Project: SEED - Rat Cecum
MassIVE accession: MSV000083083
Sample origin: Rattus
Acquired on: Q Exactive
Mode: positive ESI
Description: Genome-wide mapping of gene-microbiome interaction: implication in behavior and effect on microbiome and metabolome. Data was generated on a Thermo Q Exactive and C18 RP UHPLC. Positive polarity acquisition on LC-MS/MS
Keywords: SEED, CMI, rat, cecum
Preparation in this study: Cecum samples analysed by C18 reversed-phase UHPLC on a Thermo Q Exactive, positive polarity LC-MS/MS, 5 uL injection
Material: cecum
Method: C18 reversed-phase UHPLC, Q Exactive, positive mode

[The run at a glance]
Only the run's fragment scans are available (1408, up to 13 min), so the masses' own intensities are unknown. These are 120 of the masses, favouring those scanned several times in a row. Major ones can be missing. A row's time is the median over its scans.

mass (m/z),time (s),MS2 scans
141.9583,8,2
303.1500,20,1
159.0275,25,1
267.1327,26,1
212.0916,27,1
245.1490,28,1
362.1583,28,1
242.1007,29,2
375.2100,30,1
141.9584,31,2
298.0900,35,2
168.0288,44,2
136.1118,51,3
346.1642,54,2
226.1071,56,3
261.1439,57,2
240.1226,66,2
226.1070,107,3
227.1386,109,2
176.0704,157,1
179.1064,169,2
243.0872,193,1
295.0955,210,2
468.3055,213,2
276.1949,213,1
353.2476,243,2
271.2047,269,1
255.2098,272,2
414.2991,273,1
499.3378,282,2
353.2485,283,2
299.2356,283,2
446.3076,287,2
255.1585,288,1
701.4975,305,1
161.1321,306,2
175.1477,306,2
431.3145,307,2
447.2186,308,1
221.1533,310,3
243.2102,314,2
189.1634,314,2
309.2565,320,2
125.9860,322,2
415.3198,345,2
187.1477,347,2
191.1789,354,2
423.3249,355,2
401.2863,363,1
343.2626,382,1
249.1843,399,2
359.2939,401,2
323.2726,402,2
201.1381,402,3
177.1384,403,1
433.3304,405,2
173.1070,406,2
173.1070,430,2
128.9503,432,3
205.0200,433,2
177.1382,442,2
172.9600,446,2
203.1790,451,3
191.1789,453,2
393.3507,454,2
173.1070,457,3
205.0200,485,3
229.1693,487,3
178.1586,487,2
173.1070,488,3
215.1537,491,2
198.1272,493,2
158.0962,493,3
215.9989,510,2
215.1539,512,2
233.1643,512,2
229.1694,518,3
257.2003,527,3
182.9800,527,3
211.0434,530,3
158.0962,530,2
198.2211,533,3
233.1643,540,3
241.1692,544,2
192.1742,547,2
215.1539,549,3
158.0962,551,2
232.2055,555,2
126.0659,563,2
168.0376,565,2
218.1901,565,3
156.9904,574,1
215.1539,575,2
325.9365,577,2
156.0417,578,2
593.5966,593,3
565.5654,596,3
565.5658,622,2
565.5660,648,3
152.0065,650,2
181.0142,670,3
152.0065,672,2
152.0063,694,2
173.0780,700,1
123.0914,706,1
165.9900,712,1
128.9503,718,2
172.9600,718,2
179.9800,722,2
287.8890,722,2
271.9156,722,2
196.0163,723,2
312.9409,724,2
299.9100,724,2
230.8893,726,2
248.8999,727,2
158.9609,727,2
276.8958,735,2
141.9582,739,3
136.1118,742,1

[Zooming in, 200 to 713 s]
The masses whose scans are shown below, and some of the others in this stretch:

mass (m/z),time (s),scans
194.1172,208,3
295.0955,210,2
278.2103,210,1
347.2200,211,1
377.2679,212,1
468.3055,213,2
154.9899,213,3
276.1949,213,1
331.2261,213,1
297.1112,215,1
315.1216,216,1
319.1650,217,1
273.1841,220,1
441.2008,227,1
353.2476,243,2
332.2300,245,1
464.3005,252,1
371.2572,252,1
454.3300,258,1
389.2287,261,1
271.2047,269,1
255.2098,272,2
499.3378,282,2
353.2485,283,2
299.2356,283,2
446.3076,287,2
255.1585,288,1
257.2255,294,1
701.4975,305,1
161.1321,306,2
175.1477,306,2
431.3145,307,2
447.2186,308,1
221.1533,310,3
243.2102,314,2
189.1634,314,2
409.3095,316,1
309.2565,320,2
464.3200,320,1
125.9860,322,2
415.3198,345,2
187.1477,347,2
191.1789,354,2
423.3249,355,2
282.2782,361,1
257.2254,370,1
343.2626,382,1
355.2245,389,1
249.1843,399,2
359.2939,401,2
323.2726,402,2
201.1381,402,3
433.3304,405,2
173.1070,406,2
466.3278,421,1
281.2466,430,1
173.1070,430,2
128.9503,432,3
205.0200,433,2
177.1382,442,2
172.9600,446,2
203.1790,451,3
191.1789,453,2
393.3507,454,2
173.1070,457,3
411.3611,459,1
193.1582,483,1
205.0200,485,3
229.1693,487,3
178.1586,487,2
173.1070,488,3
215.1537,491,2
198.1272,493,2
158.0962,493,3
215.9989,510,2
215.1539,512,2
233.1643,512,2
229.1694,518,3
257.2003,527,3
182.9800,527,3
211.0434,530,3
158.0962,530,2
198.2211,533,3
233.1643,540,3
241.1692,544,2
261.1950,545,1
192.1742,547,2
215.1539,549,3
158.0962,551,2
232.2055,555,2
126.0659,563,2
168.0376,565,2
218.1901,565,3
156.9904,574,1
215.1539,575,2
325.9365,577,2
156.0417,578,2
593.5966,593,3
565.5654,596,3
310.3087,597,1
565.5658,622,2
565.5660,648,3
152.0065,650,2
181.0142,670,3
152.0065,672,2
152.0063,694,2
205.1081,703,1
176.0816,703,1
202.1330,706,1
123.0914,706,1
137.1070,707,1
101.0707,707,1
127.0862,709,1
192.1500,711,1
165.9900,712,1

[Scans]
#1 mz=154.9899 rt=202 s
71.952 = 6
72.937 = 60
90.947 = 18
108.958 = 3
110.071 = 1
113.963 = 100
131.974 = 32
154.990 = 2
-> Reads as inorganic or metal-containing ion. (p = 0.80)

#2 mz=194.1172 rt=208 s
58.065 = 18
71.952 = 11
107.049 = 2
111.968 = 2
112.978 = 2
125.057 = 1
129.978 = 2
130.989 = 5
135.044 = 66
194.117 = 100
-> Likely formula C11H16NO2 ([M]+, ion C11H16NO2+). (p = 0.80).
Chance of each structure for C11H16NO2 [M]+: (4-carboxyphenyl)methyl-trimethylazanium, C[N+](C)(C)Cc1ccc(C(=O)O)cc1, p=48%; (3-carboxyphenyl)methyl-trimethylazanium, C[N+](C)(C)Cc1cccc(C(=O)O)c1, p=3%; other, p=49%
Peak formulas, by exact mass: 194.117 C11H16NO2+ (precursor); 135.044 C8H7O2+ (loss of C3H9N); 58.065 C3H8N+ (loss of C8H8O2)

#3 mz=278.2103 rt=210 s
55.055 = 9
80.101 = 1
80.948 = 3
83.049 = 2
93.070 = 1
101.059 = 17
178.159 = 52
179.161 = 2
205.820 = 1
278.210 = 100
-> Ion formula C17H28NO2+; adduct and structure open. (p = 1.00).
Peak formulas, by exact mass: 278.210 C17H28NO2+ (precursor); 178.159 C12H20N+ (loss of C5H8O2); 101.059 C5H9O2+ (loss of C12H19N); 83.049 C5H7O+ (loss of C12H21NO); 55.055 C4H7+

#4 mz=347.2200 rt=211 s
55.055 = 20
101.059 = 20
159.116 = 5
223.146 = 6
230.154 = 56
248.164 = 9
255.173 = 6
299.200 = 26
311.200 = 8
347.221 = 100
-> Best ion formula, uncertain: C21H31O4+. (p = 0.64).
Peak formulas, by exact mass: 347.221 C21H31O4+ (precursor); 311.200 C21H27O2+ (loss of 2 H2O); 299.200 C20H27O2+ (loss of CH4O2); 255.173 C18H23O+ (loss of C3H8O3); 159.116 C12H15+ (loss of C9H16O4); 101.059 C5H9O2+; 55.055 C4H7+

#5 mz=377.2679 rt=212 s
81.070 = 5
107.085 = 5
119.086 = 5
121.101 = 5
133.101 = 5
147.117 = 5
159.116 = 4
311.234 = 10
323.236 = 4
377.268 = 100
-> Ion formula C23H37O4+; adduct and structure open. (p = 0.91).
Peak formulas, by exact mass: 377.268 C23H37O4+ (precursor); 323.236 C23H31O+ (loss of 3 H2O); 159.116 C12H15+; 147.117 C11H15+; 133.101 C10H13+; 121.101 C9H13+; 119.086 C9H11+; 107.085 C8H11+; 81.070 C6H9+

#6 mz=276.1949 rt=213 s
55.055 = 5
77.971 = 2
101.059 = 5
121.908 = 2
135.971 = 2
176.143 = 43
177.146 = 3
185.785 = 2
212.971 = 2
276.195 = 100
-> Ion formula C17H26NO2+; adduct and structure open. (p = 0.99).
Peak formulas, by exact mass: 276.195 C17H26NO2+ (precursor); 176.143 C12H18N+ (loss of C5H8O2); 101.059 C5H9O2+ (loss of C12H17N); 55.055 C4H7+

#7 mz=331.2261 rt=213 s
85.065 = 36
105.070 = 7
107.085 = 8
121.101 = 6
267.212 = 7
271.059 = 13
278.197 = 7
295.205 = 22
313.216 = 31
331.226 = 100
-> Ion formula C21H31O3+; adduct and structure open. (p = 0.99).
Peak formulas, by exact mass: 331.226 C21H31O3+ (precursor); 313.216 C21H29O2+ (loss of H2O); 295.205 C21H27O+ (loss of 2 H2O); 121.101 C9H13+; 107.085 C8H11+; 105.070 C8H9+; 85.065 C5H9O+

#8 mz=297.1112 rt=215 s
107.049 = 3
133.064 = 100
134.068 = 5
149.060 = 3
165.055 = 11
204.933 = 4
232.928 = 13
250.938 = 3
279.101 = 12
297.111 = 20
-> Ion formula C18H17O4+; adduct and structure open. (p = 1.00).
Chance of each structure for C18H18O5 [M+H-H2O]+: 4-Hydroxyenterolactone, O=C1OCC(Cc2cccc(O)c2)C1Cc1ccc(O)c(O)c1, p=24%; 5-Hydroxyenterolactone, O=C1OCC(Cc2cccc(O)c2)C1Cc1cc(O)cc(O)c1, p=20%; 6-Hydroxyenterolactone, O=C1OCC(Cc2cccc(O)c2)C1Cc1cc(O)ccc1O, p=9%; 2-Hydroxyenterolactone, O=C1OCC(Cc2cccc(O)c2)C1Cc1cccc(O)c1O, p=4%; other, p=43%
Peak formulas, by exact mass: 297.111 C18H17O4+ (precursor); 279.101 C18H15O3+ (loss of H2O); 165.055 C9H9O3+ (loss of C9H8O); 133.064 C9H9O+ (loss of C9H8O3)

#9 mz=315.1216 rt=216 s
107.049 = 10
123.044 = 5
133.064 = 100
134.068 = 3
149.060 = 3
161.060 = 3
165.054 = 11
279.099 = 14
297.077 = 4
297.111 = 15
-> Likely formula C18H18O5 ([M+H]+, ion C18H19O5+). (p = 0.97). Class: Furanoid lignans.
Chance of each structure for C18H18O5 [M+H]+: 5-Hydroxyenterolactone, O=C1OCC(Cc2cccc(O)c2)C1Cc1cc(O)cc(O)c1, p=26%; 4'-Hydroxyenterolactone, O=C1OCC(Cc2ccc(O)c(O)c2)C1Cc1cccc(O)c1, p=10%; 4-Hydroxyenterolactone, O=C1OCC(Cc2cccc(O)c2)C1Cc1ccc(O)c(O)c1, p=8%; 6'-Hydroxyenterolactone, O=C1OCC(Cc2cc(O)ccc2O)C1Cc1cccc(O)c1, p=4%; 6-Hydroxyenterolactone, O=C1OCC(Cc2cccc(O)c2)C1Cc1cc(O)ccc1O, p=4%; other, p=48%
Peak formulas, by exact mass: 297.111 C18H17O4+ (loss of H2O); 165.054 C9H9O3+ (loss of C9H10O2); 133.064 C9H9O+ (loss of C9H10O4); 123.044 C7H7O2+ (loss of C11H12O3); 107.049 C7H7O+

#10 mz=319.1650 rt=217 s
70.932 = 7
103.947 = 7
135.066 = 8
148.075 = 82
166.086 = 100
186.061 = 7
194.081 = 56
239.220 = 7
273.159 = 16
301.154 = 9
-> Likely formula C17H22N2O4 ([M+H]+, ion C17H23N2O4+). (p = 0.95).
Peak formulas, by exact mass: 301.154 C17H21N2O3+ (loss of H2O); 273.159 C16H21N2O2+ (loss of CH2O2); 194.081 C10H12NO3+ (loss of C7H11NO); 166.086 C9H12NO2+ (loss of C8H11NO2); 148.075 C9H10NO+ (loss of C8H13NO3)

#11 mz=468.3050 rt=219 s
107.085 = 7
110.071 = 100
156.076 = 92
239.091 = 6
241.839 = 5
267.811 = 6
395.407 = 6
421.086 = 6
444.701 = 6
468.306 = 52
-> Likely formula C24H41N3O6 ([M+H]+, ion C24H42N3O6+). (p = 0.95). Class: Carboxylic acids and derivatives.
Peak formulas, by exact mass: 468.306 C24H42N3O6+ (precursor); 239.091 C12H15O5+; 156.076 C6H10N3O2+; 110.071 C5H8N3+; 107.085 C8H11+

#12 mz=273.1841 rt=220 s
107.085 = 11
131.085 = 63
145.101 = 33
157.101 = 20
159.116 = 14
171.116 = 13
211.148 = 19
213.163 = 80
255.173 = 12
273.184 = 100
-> Ion formula C18H25O2+; adduct and structure open. (p = 1.00).
Chance of each structure for C18H24O2 [M+H]+: CC1(CC(=O)O)CCCC2(C)c3ccccc3CCC12 (in silico), p=9%; COC(=O)C1(C)CCCC2(C)c3ccccc3CCC12, p=4%; Cc1ccc2c(c1)C1(C)CCCC(C)(C(=O)O)C1CC2, p=3%; other, p=84%
Peak formulas, by exact mass: 273.184 C18H25O2+ (precursor); 255.173 C18H23O+ (loss of H2O); 213.163 C16H21+ (loss of C2H4O2); 211.148 C16H19+ (loss of C2H6O2); 171.116 C13H15+ (loss of C5H10O2); 159.116 C12H15+ (loss of C6H10O2); 157.101 C12H13+ (loss of C6H12O2); 145.101 C11H13+ (loss of C7H12O2); 131.085 C10H11+ (loss of C8H14O2); 107.085 C8H11+ (loss of C10H14O2)

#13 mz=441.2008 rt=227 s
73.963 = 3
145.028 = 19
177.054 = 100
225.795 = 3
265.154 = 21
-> [M+H]+ of C24H28N2O6; best candidate, uncertain: Diferuloyl putrescine, COc1cc(C=CC(=O)NCCCCNC(=O)C=Cc2ccc(O)c(OC)c2)ccc1O. (p = 0.57). Class: Cinnamic acids and derivatives.
Chance of each structure for C24H28N2O6 [M+H]+: Diferuloyl putrescine, COc1cc(C=CC(=O)NCCCCNC(=O)C=Cc2ccc(O)c(OC)c2)ccc1O, p=57%; COc1cc(C=CC(=O)N(CCCCN)C(=O)C=Cc2ccc(O)c(OC)c2)ccc1O, p=5%; other, p=38%
Peak formulas, by exact mass: 265.154 C14H21N2O3+ (loss of C10H8O3); 177.054 C10H9O3+; 145.028 C9H5O2+

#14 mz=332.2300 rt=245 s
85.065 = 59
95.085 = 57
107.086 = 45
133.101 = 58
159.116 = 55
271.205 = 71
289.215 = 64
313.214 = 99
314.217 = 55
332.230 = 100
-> Best ion formula, uncertain: C21H31O3+. The selected precursor is its M+1 isotope peak. (p = 0.88)

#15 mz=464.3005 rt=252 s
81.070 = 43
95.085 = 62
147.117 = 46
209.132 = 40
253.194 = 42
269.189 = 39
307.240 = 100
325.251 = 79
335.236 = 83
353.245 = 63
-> Likely formula C26H41NO6 ([M+H]+, ion C26H42NO6+). (p = 0.96). Class: Steroids and steroid derivatives.
Chance of each structure for C26H41NO6 [M+H]+: CC(=CCC(=O)NCC(=O)O)C1CCC2C3C(O)C(O)C4CC(O)CCC4(C)C3CCC12C (in silico), p=11%; other, p=89%
Peak formulas, by exact mass: 335.236 C24H31O+; 325.251 C23H33O+ (loss of C3H9NO5); 269.189 C19H25O+ (loss of C7H17NO5); 253.194 C19H25+; 209.132 C16H17+; 147.117 C11H15+; 95.085 C7H11+; 81.070 C6H9+

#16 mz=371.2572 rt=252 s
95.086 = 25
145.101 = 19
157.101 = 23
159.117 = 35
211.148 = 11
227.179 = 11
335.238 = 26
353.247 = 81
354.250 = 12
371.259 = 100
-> Likely formula C24H38O5 ([M+H-2H2O]+, ion C24H35O3+). (p = 0.78). Class: Steroids and steroid derivatives.
Chance of each structure for C24H38O5 [M+H-2H2O]+: CC(CCC(=O)O)C1CCC2C3C(=CC(O)C12C)C1(C)CCC(O)CC1CC3O, p=12%; CC(CCC(=O)O)C1CCC2C3C(=O)C(O)C4CC(O)CCC4(C)C3CCC12C, p=10%; CC(CCC(=O)O)C1CCC2C3C(O)C=C4CC(O)CCC4(C)C3C(O)CC12C, p=3%; other, p=75%
Peak formulas, by exact mass: 371.259 C24H35O3+ (precursor); 353.247 C24H33O2+ (loss of H2O); 227.179 C17H23+ (loss of C7H12O3); 211.148 C16H19+ (loss of C8H16O3); 159.117 C12H15+; 157.101 C12H13+; 145.101 C11H13+; 95.086 C7H11+

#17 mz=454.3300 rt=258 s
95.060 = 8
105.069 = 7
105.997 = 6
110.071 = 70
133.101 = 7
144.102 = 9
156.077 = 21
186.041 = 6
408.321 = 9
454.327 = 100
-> By mass alone: 156.077 C6H10N3O2+, 144.102 C7H14NO2+, 133.101 C10H13+, 110.071 C5H8N3+, 105.069 C8H9+, 95.060 C5H7N2+. Possible markers: 110.071 (histidine immonium). No confident formula. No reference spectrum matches.

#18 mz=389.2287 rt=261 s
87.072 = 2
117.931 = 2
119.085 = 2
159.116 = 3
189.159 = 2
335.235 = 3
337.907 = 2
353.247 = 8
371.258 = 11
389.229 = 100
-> Best ion formula, uncertain: C21H34NaO5+. This scan alone may not settle the call.

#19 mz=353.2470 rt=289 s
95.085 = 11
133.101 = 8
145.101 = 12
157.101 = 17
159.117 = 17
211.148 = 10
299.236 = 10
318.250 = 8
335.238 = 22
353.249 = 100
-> Mass differences fit H2O to 335.238. By mass alone: 159.117 C12H15+, 157.101 C12H13+, 145.101 C11H13+, 133.101 C10H13+, 95.085 C7H11+. No confident formula. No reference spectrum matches.

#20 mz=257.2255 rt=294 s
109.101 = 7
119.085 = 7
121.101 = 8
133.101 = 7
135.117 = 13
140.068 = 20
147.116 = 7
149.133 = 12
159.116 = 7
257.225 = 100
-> Ion formula C19H29+; adduct and structure open. (p = 0.97).
Chance of each structure: Androstenol, CC12C=CCC1C1CCC3CC(O)CCC3(C)C1CC2 as [M+H-H2O]+, p=5%; C=C1CCCC2(C)C1CCC13CCC(CC12)C(C)(O)C3 as [M+H-H2O]+, p=4%; C=C1CCCC2(C)C1CC=C1C=C(C(C)C)CCC12 as [M+H]+, p=3%; other, p=88%
Peak formulas, by exact mass: 257.225 C19H29+ (precursor); 159.116 C12H15+ (loss of C7H14); 149.133 C11H17+ (loss of C8H12); 147.116 C11H15+ (loss of C8H14); 135.117 C10H15+ (loss of C9H14); 133.101 C10H13+ (loss of C9H16); 121.101 C9H13+ (loss of C10H16); 119.085 C9H11+ (loss of C10H18); 109.101 C8H13+ (loss of C11H16)

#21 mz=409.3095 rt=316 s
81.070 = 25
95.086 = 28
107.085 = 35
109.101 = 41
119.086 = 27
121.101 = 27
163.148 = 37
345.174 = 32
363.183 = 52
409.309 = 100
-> Best ion formula, uncertain: C28H41O2+. (p = 0.78).
Peak formulas, by exact mass: 409.309 C28H41O2+ (precursor); 163.148 C12H19+; 121.101 C9H13+; 119.086 C9H11+; 109.101 C8H13+; 107.085 C8H11+; 95.086 C7H11+; 81.070 C6H9+

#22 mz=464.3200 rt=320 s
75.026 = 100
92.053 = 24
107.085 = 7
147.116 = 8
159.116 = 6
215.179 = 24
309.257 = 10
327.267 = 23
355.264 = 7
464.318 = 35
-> Best ion formula, uncertain: C27H46NO3S+. (p = 0.70). Class: Steroids and steroid derivatives.
Chance of each structure for C27H45NO3S [M+H]+: CSCCNC(=O)CCC(C)C1CCC2C3CCC4CC(O)CCC4(C)C3CC(=O)C12C (in silico), p=14%; other, p=86%
Peak formulas, by exact mass: 464.318 C27H46NO3S+ (precursor); 327.267 C23H35O+ (loss of C4H11NO2S); 309.257 C23H33+; 215.179 C16H23+; 159.116 C12H15+; 147.116 C11H15+; 107.085 C8H11+; 92.053 C3H10NS+; 75.026 C3H7S+

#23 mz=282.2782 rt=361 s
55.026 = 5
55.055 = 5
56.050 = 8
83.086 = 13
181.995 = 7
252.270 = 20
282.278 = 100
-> Likely formula C18H35NO ([M+H]+, ion C18H36NO+).

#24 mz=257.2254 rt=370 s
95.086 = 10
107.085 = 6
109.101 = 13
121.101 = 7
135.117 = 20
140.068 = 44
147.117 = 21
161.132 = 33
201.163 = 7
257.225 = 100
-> Ion formula C19H29+; adduct and structure open. (p = 1.00).
Peak formulas, by exact mass: 257.225 C19H29+ (precursor); 201.163 C15H21+ (loss of C4H8); 161.132 C12H17+ (loss of C7H12); 147.117 C11H15+ (loss of C8H14); 135.117 C10H15+ (loss of C9H14); 121.101 C9H13+ (loss of C10H16); 109.101 C8H13+ (loss of C11H16); 107.085 C8H11+ (loss of C11H18); 95.086 C7H11+ (loss of C12H18)

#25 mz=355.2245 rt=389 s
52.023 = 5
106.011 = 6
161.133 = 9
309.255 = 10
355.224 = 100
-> Best ion formula, uncertain: C21H32NaO3+. This scan alone may not settle the call.

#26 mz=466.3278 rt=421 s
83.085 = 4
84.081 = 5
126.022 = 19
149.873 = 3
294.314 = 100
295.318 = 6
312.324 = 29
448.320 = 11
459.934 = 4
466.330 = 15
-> Best ion formula, uncertain: C23H49NO6P+. This scan alone may not settle the call.

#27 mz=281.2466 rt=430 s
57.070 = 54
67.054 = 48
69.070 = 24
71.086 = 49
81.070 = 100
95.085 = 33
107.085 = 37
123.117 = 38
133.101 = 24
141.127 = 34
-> Ion formula C18H33O2+; adduct and structure open. (p = 1.00). Class: Fatty Acyls.
Peak formulas, by exact mass: 141.127 C9H17O+ (loss of C9H16O); 133.101 C10H13+; 123.117 C9H15+ (loss of C9H18O2); 107.085 C8H11+ (loss of C10H22O2); 95.085 C7H11+ (loss of C11H22O2); 81.070 C6H9+; 71.086 C5H11+; 69.070 C5H9+; 67.054 C5H7+; 57.070 C4H9+

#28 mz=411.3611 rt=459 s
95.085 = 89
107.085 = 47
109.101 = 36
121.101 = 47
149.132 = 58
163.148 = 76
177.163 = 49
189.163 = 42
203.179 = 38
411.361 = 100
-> Ion formula C29H47O+; adduct and structure open. (p = 1.00). Class: Prenol lipids.
Peak formulas, by exact mass: 411.361 C29H47O+ (precursor); 203.179 C15H23+; 189.163 C14H21+; 177.163 C13H21+; 163.148 C12H19+; 149.132 C11H17+; 121.101 C9H13+; 109.101 C8H13+; 107.085 C8H11+; 95.085 C7H11+

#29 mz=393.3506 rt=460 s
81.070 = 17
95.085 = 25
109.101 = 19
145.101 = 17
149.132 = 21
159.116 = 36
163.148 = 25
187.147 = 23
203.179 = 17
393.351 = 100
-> Ion formula C29H45+; adduct and structure open. (p = 1.00).
Peak formulas, by exact mass: 393.351 C29H45+ (precursor); 203.179 C15H23+ (loss of C14H22); 187.147 C14H19+; 163.148 C12H19+; 159.116 C12H15+; 149.132 C11H17+; 145.101 C11H13+; 109.101 C8H13+; 95.085 C7H11+; 81.070 C6H9+

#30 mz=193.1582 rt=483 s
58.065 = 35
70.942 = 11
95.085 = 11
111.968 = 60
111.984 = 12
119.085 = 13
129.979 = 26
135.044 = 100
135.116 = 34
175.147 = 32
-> Likely formula C13H20O ([M+H]+, ion C13H21O+). Some main peaks are unassigned, so the spectrum may be mixed.

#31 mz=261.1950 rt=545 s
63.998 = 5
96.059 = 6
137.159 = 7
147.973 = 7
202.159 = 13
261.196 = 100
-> Best ion formula, uncertain: C16H25N2O+.

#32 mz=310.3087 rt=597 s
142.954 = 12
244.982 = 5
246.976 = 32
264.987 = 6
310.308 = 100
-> Ion formula C20H40NO+; adduct and structure open. May be an in-source fragment.

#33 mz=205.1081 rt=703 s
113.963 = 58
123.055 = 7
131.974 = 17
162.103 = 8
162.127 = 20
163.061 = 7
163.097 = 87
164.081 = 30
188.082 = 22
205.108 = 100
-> Ion formula C10H13N4O+; adduct and structure open. Another ion of the same compound would help confirm this. (p = 0.93).
Peak formulas, by exact mass: 205.108 C10H13N4O+ (precursor); 188.082 C10H10N3O+ (loss of NH3); 164.081 C8H10N3O+ (loss of C2H3N); 163.097 C8H11N4+ (loss of C2H2O); 163.061 C7H7N4O+ (loss of C3H6); 162.103 C9H12N3+ (loss of HNCO); 123.055 C6H7N2O+ (loss of C4H6N2)

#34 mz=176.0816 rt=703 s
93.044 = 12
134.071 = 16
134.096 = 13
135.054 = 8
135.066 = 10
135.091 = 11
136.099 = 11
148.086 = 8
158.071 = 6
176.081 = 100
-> Ion formula C9H10N3O+; adduct and structure open. (p = 0.99).
Peak formulas, by exact mass: 176.081 C9H10N3O+ (precursor); 158.071 C9H8N3+ (loss of H2O); 148.086 C8H10N3+ (loss of CO); 135.054 C7H7N2O+ (loss of C2H3N); 134.071 C7H8N3+ (loss of C2H2O); 93.044 C5H5N2+ (loss of C4H5NO)

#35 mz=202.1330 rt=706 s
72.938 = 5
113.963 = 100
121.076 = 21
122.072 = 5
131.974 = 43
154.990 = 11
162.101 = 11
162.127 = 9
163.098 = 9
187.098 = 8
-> Best ion formula, uncertain: C12H16N3+. This scan alone may not settle the call. Some main peaks are unassigned, so the spectrum may be mixed.

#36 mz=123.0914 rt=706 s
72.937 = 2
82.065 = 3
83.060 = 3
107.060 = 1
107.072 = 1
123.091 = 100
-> Ion formula C7H11N2+; adduct and structure open. (p = 1.00).
Peak formulas, by exact mass: 123.091 C7H11N2+ (precursor); 107.072 C7H9N+•; 107.060 C6H7N2+ (loss of CH4); 83.060 C4H7N2+ (loss of C3H4); 82.065 C5H8N+ (loss of C2H3N)

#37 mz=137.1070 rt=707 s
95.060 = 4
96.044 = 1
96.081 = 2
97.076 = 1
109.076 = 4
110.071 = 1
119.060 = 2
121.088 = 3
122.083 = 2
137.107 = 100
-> Ion formula C8H13N2+; adduct and structure open. (p = 1.00). Class: Diazines.
Peak formulas, by exact mass: 137.107 C8H13N2+ (precursor); 122.083 C7H10N2+•; 121.088 C8H11N+•; 109.076 C6H9N2+ (loss of C2H4); 97.076 C5H9N2+ (loss of C3H4); 96.081 C6H10N+ (loss of C2H3N); 95.060 C5H7N2+ (loss of C3H6)

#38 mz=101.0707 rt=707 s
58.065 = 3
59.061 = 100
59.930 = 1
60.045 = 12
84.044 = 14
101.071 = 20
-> Likely formula C4H8N2O ([M+H]+, ion C4H9N2O+). (p = 0.91). Class: Carboxylic acids and derivatives.
Peak formulas, by exact mass: 101.071 C4H9N2O+ (precursor); 84.044 C4H6NO+ (loss of NH3); 60.045 C2H6NO+ (loss of C2H3N); 59.061 C2H7N2+ (loss of C2H2O)

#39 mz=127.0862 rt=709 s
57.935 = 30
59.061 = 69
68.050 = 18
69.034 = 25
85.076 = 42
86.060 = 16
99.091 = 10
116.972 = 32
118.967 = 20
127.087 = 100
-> Likely formula C6H10N2O ([M+H]+, ion C6H11N2O+). (p = 0.90).
Chance of each structure for C6H10N2O [M+H]+: 2,4-dimethyl-4,5-dihydro-1H-pyrimidin-6-one, CC1=NC(C)CC(=O)N1, p=45%; 2-methyl-1,4,5,6-tetrahydro-1,3-diazepin-7-one, CC1=NCCCC(=O)N1, p=6%; other, p=49%
Peak formulas, by exact mass: 127.087 C6H11N2O+ (precursor); 99.091 C5H11N2+ (loss of CO); 86.060 C4H8NO+ (loss of C2H3N); 85.076 C4H9N2+ (loss of C2H2O); 69.034 C4H5O+ (loss of C2H6N2); 68.050 C4H6N+ (loss of C2H5NO); 59.061 C2H7N2+ (loss of C4H4O)

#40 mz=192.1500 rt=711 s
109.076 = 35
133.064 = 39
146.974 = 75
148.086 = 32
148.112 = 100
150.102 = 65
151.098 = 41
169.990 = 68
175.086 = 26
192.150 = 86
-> Mass differences fit C3H6 to 150.102. By mass alone: 150.102 C8H12N3+, 148.112 C10H14N+, 148.086 C8H10N3+, 109.076 C6H9N2+. No confident formula. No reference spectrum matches.

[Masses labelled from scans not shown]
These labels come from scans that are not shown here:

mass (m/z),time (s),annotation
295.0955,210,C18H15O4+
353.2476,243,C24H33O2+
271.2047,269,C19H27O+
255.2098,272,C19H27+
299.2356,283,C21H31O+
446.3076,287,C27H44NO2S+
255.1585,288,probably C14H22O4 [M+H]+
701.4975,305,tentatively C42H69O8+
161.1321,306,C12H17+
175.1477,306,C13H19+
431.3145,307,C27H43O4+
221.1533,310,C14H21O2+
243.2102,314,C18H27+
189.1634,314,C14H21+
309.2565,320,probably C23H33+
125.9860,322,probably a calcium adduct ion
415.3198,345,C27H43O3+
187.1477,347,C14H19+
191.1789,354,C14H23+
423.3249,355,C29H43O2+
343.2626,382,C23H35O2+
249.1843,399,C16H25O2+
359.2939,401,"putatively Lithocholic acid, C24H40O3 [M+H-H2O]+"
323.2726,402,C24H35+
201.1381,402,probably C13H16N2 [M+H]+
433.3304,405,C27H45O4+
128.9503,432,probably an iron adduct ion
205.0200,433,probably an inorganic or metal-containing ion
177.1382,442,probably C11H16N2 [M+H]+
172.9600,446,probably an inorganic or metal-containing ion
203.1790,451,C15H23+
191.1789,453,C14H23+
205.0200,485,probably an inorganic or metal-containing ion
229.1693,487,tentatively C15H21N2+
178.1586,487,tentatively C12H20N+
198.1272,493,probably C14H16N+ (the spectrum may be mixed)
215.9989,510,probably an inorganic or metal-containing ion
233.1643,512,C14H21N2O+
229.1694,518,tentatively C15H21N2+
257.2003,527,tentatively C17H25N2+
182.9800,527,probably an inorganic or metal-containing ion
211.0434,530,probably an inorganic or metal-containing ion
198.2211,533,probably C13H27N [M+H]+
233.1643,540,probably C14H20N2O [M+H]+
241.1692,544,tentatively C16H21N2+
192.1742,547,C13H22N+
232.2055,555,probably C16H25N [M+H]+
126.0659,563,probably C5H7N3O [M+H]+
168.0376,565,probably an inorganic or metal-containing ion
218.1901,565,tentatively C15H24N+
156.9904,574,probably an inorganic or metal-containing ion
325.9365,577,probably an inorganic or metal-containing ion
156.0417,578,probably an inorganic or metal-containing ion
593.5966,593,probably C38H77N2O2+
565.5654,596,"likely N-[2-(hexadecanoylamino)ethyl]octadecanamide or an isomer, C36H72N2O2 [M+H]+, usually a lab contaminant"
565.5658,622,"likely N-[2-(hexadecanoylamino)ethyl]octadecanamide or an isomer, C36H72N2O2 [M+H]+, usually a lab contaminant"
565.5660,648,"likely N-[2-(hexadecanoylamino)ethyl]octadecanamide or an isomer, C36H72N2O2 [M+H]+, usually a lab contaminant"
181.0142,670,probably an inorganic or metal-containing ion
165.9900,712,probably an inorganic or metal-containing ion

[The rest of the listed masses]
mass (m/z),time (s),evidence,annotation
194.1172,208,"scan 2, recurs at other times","probably C11H16NO2 [M]+ (perhaps background, or a peak's tail)"
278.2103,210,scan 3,C17H28NO2+
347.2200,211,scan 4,tentatively C21H31O4+
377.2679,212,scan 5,C23H37O4+
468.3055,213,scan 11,probably C24H41N3O6 [M+H]+
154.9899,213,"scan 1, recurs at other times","probably an inorganic or metal-containing ion (perhaps background, or a peak's tail)"
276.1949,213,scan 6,C17H26NO2+
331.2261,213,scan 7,C21H31O3+
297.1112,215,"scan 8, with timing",probably [M+H-H2O]+ of the molecule that gives 315.1216 (C18H18O5)
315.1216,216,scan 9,probably C18H18O5 [M+H]+
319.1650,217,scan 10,probably C17H22N2O4 [M+H]+
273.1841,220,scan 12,C18H25O2+
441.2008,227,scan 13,"tentatively Diferuloyl putrescine, C24H28N2O6 [M+H]+"
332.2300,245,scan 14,perhaps an isotope peak of C21H31O3+
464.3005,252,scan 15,probably C26H41NO6 [M+H]+
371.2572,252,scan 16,probably C24H38O5 [M+H-2H2O]+
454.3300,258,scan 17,unknown
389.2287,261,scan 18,tentatively C21H34NaO5+
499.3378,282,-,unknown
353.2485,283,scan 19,unknown
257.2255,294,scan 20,C19H29+
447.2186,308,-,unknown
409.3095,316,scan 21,tentatively C28H41O2+
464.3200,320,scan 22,tentatively C27H46NO3S+
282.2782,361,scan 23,probably C18H35NO [M+H]+
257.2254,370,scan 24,C19H29+
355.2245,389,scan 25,tentatively C21H32NaO3+
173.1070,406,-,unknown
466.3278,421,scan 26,tentatively C23H49NO6P+
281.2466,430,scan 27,C18H33O2+
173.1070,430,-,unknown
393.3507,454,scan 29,C29H45+
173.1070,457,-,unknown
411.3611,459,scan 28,C29H47O+
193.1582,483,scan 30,probably C13H20O [M+H]+ (the spectrum may be mixed)
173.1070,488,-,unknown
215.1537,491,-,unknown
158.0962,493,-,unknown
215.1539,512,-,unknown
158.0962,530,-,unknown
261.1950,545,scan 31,tentatively C16H25N2O+
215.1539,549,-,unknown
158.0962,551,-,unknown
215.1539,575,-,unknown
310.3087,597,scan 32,probably C20H40NO+
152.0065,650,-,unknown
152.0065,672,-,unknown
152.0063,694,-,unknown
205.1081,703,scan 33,probably C10H13N4O+
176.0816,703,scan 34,C9H10N3O+
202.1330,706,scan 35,tentatively C12H16N3+ (the spectrum may be mixed)
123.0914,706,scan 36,C7H11N2+
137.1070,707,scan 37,C8H13N2+
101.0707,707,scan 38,probably C4H8N2O [M+H]+
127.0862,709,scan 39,probably C6H10N2O [M+H]+
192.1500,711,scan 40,unknown

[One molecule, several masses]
- At 216 s, 2 masses probably come from one molecule, C18H18O5: 315.1216 [M+H]+ and 297.1112 [M+H-H2O]+.